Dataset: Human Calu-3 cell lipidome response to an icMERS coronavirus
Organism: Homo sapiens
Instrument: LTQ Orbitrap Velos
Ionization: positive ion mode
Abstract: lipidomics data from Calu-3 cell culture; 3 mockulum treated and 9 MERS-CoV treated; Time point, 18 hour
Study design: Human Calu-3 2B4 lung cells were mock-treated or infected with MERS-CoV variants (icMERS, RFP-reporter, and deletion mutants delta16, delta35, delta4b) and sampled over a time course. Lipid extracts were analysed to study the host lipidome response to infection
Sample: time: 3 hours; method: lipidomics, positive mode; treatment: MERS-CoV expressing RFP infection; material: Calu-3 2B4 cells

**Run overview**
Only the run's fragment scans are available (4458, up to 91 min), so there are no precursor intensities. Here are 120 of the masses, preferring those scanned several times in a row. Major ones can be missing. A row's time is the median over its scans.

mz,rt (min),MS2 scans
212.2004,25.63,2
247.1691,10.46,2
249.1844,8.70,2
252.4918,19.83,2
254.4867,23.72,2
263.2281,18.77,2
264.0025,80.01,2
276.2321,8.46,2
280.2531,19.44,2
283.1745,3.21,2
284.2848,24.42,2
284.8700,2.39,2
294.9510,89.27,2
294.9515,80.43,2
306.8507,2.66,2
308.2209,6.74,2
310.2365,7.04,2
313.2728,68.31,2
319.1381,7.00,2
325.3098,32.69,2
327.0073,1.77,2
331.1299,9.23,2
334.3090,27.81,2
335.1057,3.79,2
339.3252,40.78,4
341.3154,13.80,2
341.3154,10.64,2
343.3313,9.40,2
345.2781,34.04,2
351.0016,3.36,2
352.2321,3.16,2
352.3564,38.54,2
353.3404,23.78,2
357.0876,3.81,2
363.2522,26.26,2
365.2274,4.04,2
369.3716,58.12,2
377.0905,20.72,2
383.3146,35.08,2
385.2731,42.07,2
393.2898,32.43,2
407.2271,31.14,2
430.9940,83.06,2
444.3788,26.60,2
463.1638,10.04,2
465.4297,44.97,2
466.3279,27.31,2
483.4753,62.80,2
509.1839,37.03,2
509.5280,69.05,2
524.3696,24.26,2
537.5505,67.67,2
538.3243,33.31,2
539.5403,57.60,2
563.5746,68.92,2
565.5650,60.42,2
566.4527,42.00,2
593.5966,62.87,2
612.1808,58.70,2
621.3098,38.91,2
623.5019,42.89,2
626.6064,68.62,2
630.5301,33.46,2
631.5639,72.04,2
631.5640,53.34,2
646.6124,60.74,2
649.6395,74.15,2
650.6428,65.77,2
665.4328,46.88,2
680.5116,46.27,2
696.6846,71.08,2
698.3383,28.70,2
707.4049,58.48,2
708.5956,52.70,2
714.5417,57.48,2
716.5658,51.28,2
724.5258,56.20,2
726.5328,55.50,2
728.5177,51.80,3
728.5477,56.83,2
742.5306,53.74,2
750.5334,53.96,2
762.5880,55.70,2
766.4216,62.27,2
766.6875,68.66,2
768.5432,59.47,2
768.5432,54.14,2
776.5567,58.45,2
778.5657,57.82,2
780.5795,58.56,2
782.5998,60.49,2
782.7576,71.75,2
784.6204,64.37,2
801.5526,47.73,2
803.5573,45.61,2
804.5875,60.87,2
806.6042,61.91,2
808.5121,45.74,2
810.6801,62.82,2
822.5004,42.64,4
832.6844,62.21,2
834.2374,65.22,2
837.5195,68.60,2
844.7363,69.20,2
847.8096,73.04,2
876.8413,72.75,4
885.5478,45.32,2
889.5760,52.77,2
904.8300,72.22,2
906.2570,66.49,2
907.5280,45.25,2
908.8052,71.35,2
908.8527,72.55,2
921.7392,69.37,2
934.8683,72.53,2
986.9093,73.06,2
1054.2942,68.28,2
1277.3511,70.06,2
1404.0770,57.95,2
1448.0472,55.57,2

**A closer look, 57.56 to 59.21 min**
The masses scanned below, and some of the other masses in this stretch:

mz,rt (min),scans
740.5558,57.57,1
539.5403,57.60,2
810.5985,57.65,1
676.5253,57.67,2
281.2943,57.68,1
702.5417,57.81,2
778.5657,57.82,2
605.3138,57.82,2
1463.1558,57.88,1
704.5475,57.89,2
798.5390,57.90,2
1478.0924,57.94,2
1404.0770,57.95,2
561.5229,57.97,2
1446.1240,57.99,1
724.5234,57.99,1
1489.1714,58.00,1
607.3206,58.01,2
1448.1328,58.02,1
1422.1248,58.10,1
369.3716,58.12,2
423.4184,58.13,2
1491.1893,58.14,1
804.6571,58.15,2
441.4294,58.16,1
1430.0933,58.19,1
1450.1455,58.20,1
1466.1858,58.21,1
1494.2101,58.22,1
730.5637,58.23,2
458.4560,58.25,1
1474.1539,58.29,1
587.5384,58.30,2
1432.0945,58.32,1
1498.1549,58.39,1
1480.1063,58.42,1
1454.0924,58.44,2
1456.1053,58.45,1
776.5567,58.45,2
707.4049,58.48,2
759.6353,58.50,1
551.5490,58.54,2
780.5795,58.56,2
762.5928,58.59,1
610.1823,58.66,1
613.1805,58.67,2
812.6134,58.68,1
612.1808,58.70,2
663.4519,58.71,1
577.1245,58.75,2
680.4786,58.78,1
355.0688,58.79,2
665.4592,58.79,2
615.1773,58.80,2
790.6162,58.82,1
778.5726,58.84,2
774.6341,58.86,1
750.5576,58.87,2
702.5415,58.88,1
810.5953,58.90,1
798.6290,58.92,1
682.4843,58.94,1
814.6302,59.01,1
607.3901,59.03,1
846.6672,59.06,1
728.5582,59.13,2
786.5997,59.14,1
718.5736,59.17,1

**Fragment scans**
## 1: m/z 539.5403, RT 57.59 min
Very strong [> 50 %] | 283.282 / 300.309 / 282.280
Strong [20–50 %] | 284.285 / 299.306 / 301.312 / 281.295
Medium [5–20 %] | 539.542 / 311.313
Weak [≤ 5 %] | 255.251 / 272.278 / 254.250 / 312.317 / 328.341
Tentative composition C34H69N2O2+. The selected precursor is its M+2 isotope peak.

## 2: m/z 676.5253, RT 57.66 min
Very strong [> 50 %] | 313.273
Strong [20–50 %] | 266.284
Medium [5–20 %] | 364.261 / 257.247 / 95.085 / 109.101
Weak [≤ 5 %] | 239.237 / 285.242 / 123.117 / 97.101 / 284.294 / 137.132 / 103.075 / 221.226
C37H75NO7P+; most likely C37H74NO7P as [M+H]+. No structure assigned. (p = 0.99). Likely class: Glycerophospholipids.
Annotated peaks: 95.085 = C7H11+; 109.101 = C8H13+; 239.237 = C16H31O+; 257.247 = C16H33O2+; 266.284 = C18H36N+; 313.273 = C19H37O3+; 364.261 = C18H39NO4P+

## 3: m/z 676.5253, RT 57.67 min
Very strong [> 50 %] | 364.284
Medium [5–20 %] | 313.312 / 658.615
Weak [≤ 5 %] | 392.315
A weak lead: PC O-29:1, C37H74NO7P, [M+H]+. This scan alone may not settle the call. (p = 0.68).
Annotated peaks: 364.284 = C22H38NO3+

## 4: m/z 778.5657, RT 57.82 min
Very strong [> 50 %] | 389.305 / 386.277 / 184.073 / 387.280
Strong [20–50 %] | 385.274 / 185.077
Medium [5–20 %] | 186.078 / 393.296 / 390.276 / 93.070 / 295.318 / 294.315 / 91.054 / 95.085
Tentative composition C45H79NO7P+. The selected precursor is its M+2 isotope peak. (p = 0.64)

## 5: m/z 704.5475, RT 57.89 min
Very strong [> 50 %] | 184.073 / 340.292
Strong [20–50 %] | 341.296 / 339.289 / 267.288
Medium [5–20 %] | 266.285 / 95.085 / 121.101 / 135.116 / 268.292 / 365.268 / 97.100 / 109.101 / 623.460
Probably PE O-34:2, C39H76NO7P, as [M+H]+. The selected precursor is its M+2 isotope peak. (p = 0.80)

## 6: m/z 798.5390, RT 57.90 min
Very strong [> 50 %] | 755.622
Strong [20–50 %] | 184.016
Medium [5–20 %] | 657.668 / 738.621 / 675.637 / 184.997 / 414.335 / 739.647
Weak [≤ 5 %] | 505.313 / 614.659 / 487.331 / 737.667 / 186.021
Tentative composition C45H78NNaO7P+. This scan alone may not settle the call. Some main peaks are unassigned, so the spectrum may be mixed.

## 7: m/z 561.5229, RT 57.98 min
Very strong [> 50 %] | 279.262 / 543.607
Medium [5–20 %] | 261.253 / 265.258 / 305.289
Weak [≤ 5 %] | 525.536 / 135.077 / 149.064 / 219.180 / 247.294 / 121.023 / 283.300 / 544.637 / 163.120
Tentative composition C37H69O3+. This scan alone may not settle the call. Some main peaks are unassigned, so the spectrum may be mixed.

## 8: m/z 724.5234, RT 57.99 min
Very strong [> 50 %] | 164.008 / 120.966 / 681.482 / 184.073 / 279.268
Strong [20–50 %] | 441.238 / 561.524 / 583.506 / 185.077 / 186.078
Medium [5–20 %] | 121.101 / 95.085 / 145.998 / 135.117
Ion formula C39H76NNaO7P+; adduct and structure open. (p = 0.95). Likely class: Glycerophospholipids.
Annotated peaks: 95.085 = C7H11+; 121.101 = C9H13+; 135.117 = C10H15+; 145.998 = C2H6NNaO3P+; 164.008 = C2H8NNaO4P+; 279.268 = C19H35O+; 441.238 = C21H39NaO6P+; 561.524 = C37H69O3+ (loss of C2H7NNaO4P); 583.506 = C37H68NaO3+ (loss of C2H8NO4P); 681.482 = C37H71NaO7P+ (loss of C2H5N)

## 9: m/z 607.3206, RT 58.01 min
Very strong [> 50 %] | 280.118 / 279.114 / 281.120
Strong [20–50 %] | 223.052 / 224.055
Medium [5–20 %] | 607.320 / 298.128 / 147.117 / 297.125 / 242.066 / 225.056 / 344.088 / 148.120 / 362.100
Tentative composition C33H51O6P2+. The selected precursor is its M+2 isotope peak.

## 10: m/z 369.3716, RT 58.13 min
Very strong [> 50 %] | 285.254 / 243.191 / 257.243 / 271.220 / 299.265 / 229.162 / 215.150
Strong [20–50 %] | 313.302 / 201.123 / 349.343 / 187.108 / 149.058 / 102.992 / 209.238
Tentative composition C24H49O2+. Some main peaks are unassigned, so the spectrum may be mixed.

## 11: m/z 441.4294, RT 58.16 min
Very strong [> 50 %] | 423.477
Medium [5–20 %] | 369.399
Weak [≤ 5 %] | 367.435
Tentative composition C28H57O3+. Another ion of the same compound would help confirm this. Some main peaks are unassigned, so the spectrum may be mixed.

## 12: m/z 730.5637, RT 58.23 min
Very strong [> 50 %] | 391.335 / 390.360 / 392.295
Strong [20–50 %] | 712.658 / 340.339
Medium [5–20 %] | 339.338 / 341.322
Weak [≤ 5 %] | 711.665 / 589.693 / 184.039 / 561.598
Tentative composition C41H79NO7P+. The selected precursor is its M+2 isotope peak. (p = 0.57)

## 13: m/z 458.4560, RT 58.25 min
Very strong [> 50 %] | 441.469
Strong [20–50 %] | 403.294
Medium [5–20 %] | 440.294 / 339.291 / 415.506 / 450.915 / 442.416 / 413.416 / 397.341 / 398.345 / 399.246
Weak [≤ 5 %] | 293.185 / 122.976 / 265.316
Tentative composition C28H60NO3+. This scan alone may not settle the call. Some main peaks are unassigned, so the spectrum may be mixed.

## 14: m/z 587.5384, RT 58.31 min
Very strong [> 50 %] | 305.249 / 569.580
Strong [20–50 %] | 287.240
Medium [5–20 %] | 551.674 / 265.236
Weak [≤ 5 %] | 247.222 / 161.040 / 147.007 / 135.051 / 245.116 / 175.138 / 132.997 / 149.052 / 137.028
Tentative composition C39H71O3+. This scan alone may not settle the call.

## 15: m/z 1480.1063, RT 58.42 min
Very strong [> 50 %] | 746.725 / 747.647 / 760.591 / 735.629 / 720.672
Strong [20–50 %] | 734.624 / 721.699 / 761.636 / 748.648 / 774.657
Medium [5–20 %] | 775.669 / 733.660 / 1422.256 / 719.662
Tentative composition C84H157N2O14P2+. Another ion of the same compound would help confirm this. Some main peaks are unassigned, so the spectrum may be mixed.

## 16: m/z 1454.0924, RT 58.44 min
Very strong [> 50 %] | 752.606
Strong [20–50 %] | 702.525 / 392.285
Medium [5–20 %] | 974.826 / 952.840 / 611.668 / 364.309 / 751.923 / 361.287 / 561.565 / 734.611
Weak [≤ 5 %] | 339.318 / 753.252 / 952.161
Tentative composition C80H156N2NaO14P2+. Another ion of the same compound would help confirm this. Some main peaks are unassigned, so the spectrum may be mixed.

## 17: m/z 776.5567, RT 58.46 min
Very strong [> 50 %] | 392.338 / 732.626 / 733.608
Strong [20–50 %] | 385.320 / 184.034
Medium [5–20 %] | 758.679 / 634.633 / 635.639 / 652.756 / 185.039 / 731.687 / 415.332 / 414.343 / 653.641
Tentative composition C45H79NO7P+. Some main peaks are unassigned, so the spectrum may be mixed.

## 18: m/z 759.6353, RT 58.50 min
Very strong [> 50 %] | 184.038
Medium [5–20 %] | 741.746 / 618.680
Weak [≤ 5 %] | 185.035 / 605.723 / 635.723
Tentative composition C43H88N2O6P+. This scan alone may not settle the call.

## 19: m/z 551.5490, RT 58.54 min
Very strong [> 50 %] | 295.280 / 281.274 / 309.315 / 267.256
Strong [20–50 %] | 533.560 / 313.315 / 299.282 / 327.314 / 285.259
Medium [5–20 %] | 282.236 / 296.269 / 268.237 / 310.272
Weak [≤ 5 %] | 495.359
Ion formula C35H71N2O2+; adduct and structure open. This scan alone may not settle the call.

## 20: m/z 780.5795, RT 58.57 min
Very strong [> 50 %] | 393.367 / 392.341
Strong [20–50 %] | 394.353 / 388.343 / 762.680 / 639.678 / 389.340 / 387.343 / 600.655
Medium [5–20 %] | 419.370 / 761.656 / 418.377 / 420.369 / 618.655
Ion formula C45H81NO7P+; adduct and structure open. The selected precursor is its M+2 isotope peak.

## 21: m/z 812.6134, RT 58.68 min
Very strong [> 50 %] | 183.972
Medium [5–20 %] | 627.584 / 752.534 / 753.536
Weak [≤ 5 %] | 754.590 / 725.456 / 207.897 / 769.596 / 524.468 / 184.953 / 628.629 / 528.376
Ion formula C46H87NO8P+; adduct and structure open. This scan alone may not settle the call. Some main peaks are unassigned, so the spectrum may be mixed.

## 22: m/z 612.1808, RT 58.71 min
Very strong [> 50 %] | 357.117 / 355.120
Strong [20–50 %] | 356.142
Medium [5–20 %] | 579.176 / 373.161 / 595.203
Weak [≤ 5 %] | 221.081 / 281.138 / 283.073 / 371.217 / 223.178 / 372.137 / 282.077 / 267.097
Likely siloxane background ion. This scan alone may not settle the call. (p = 0.93)

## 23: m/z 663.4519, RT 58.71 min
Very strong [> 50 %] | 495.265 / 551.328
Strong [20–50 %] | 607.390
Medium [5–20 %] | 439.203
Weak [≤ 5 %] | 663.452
Likely Tris(2,4-di-tert-butylphenyl)phosphate, CC(C)(C)c1ccc(OP(=O)(Oc2ccc(C(C)(C)C)cc2C(C)(C)C)Oc2ccc(C(C)(C)C)cc2C(C)(C)C)c(C(C)(C)C)c1 or a close isomer (C42H63O4P, [M+H]+). (p = 0.75). Likely class: Organic phosphoric acids and derivatives.
Ranked candidates for C42H63O4P [M+H]+: Tris(2,4-di-tert-butylphenyl)phosphate, CC(C)(C)c1ccc(OP(=O)(Oc2ccc(C(C)(C)C)cc2C(C)(C)C)Oc2ccc(C(C)(C)C)cc2C(C)(C)C)c(C(C)(C)C)c1 (40%); tris(3,5-ditert-butylphenyl) phosphate, CC(C)(C)c1cc(OP(=O)(Oc2cc(C(C)(C)C)cc(C(C)(C)C)c2)Oc2cc(C(C)(C)C)cc(C(C)(C)C)c2)cc(C(C)(C)C)c1 (4%); something else (56%)
Annotated peaks: 439.203 = C26H32O4P+; 495.265 = C30H40O4P+ (loss of C12H24); 551.328 = C34H48O4P+ (loss of C8H16); 607.390 = C38H56O4P+ (loss of C4H8); 663.452 = C42H64O4P+ precursor

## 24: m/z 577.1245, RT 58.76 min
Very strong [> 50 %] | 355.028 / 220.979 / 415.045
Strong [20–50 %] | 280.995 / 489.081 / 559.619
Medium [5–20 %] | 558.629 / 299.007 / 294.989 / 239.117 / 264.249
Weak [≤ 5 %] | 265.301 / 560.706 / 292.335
Likely siloxane background ion. This scan alone may not settle the call. (p = 0.93)

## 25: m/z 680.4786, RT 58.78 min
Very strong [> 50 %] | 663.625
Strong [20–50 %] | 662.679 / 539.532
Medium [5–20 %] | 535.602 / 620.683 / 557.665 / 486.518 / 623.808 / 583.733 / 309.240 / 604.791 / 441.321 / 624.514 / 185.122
Tentative composition C42H67NO4P+. Another ion of the same compound would help confirm this. Some main peaks are unassigned, so the spectrum may be mixed.

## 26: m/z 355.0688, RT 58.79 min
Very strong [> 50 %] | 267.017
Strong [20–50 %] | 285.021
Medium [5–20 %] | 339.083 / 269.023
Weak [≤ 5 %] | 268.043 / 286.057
Likely siloxane background ion. This scan alone may not settle the call. (p = 0.93)

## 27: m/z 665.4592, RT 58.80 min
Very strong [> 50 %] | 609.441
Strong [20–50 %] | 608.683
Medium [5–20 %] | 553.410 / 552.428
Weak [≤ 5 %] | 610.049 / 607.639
[M+H]+ of C42H63O4P; best candidate, uncertain: Tris(2,4-di-tert-butylphenyl)phosphate, CC(C)(C)c1ccc(OP(=O)(Oc2ccc(C(C)(C)C)cc2C(C)(C)C)Oc2ccc(C(C)(C)C)cc2C(C)(C)C)c(C(C)(C)C)c1. The selected precursor is its M+2 isotope peak. (p = 0.58)

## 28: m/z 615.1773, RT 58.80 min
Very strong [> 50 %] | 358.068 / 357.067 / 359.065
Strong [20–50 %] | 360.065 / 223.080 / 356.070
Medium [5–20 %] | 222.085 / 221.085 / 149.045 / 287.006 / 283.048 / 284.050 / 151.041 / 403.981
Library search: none. Ranked ion formulas (unconfirmed): C27H32N2NaO13+, score 0.10.

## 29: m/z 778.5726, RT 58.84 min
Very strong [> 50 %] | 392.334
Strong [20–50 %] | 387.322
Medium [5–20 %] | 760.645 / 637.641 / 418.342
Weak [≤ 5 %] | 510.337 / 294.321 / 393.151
Ion formula C45H81NO7P+; adduct and structure open. This scan alone may not settle the call.

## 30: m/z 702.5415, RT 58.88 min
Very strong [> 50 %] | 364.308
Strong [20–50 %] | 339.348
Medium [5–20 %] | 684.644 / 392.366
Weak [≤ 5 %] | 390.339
Ion formula C39H77NO7P+; adduct and structure open. This scan alone may not settle the call.

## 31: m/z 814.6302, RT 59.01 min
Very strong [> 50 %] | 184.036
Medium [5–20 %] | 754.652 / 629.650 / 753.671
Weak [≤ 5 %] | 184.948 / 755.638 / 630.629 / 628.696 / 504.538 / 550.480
C46H89NO8P+; most likely C46H88NO8P as [M+H]+. No structure assigned. (p = 0.85). Likely class: Glycerophospholipids.
Annotated peaks: 184.036 = C4H11NO5P+; 184.948 = C2H2O8P+

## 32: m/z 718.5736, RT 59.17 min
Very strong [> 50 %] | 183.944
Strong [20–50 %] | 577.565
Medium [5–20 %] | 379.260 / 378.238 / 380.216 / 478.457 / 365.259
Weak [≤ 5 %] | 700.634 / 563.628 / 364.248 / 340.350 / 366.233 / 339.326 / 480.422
Tentative composition C40H81NO7P+. This scan alone may not settle the call. Some main peaks are unassigned, so the spectrum may be mixed.

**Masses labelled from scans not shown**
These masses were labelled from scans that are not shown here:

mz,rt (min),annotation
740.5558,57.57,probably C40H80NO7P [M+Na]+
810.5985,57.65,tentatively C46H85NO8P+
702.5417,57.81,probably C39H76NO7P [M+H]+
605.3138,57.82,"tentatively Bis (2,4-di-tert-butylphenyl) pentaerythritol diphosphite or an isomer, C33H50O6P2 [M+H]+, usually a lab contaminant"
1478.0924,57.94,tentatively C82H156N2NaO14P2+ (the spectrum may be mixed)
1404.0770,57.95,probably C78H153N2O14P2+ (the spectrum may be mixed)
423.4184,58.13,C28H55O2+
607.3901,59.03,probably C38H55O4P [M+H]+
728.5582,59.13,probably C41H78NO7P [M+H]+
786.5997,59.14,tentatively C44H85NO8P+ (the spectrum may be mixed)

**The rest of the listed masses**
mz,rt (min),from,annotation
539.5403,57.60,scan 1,perhaps an isotope peak of C34H69N2O2+
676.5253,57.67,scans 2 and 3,"tentatively PC O-29:1, C37H74NO7P [M+H]+"
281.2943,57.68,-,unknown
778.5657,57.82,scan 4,perhaps an isotope peak of C45H79NO7P+
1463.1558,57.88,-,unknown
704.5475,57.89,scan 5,perhaps an isotope peak of C39H77NO7P+
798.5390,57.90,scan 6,tentatively C45H78NNaO7P+ (the spectrum may be mixed)
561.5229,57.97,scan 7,tentatively C37H69O3+ (the spectrum may be mixed)
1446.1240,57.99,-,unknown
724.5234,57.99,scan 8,C39H76NNaO7P+
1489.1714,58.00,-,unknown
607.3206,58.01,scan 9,perhaps an isotope peak of C33H51O6P2+
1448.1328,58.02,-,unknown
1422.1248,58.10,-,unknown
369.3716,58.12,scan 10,tentatively C24H49O2+ (the spectrum may be mixed)
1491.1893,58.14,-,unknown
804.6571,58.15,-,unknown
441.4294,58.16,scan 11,tentatively C28H57O3+ (the spectrum may be mixed)
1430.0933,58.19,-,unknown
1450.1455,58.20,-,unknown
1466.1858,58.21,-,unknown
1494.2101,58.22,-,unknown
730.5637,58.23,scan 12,perhaps an isotope peak of C41H79NO7P+
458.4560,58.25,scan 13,tentatively C28H60NO3+ (the spectrum may be mixed)
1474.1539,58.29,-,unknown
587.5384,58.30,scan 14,tentatively C39H71O3+
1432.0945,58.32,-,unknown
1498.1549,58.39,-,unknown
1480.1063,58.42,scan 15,tentatively C84H157N2O14P2+ (the spectrum may be mixed)
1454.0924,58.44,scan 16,tentatively C80H156N2NaO14P2+ (the spectrum may be mixed)
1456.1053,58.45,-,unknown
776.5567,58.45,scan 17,tentatively C45H79NO7P+ (the spectrum may be mixed)
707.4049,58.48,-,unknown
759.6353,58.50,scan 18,tentatively C43H88N2O6P+
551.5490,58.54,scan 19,probably C35H71N2O2+
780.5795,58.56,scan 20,perhaps an isotope peak of C45H81NO7P+
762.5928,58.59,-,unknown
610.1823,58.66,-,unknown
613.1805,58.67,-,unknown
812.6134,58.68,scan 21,probably C46H87NO8P+ (the spectrum may be mixed)
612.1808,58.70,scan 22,probably a siloxane background ion
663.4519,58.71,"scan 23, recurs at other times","likely Tris(2,4-di-tert-butylphenyl)phosphate or an isomer, C42H63O4P [M+H]+, usually a lab contaminant (perhaps background, or a peak's tail)"
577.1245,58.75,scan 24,probably a siloxane background ion
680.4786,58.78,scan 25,tentatively C42H67NO4P+ (the spectrum may be mixed)
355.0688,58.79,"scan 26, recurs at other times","probably a siloxane background ion (perhaps background, or a peak's tail)"
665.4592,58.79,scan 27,perhaps an isotope peak of C42H64O4P+
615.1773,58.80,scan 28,unknown
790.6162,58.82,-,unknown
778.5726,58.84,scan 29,probably C45H81NO7P+
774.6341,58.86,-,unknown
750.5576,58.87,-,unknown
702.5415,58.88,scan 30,probably C39H77NO7P+
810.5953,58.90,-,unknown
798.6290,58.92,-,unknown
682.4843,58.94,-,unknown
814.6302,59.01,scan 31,probably C46H88NO8P [M+H]+
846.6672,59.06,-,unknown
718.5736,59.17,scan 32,tentatively C40H81NO7P+ (the spectrum may be mixed)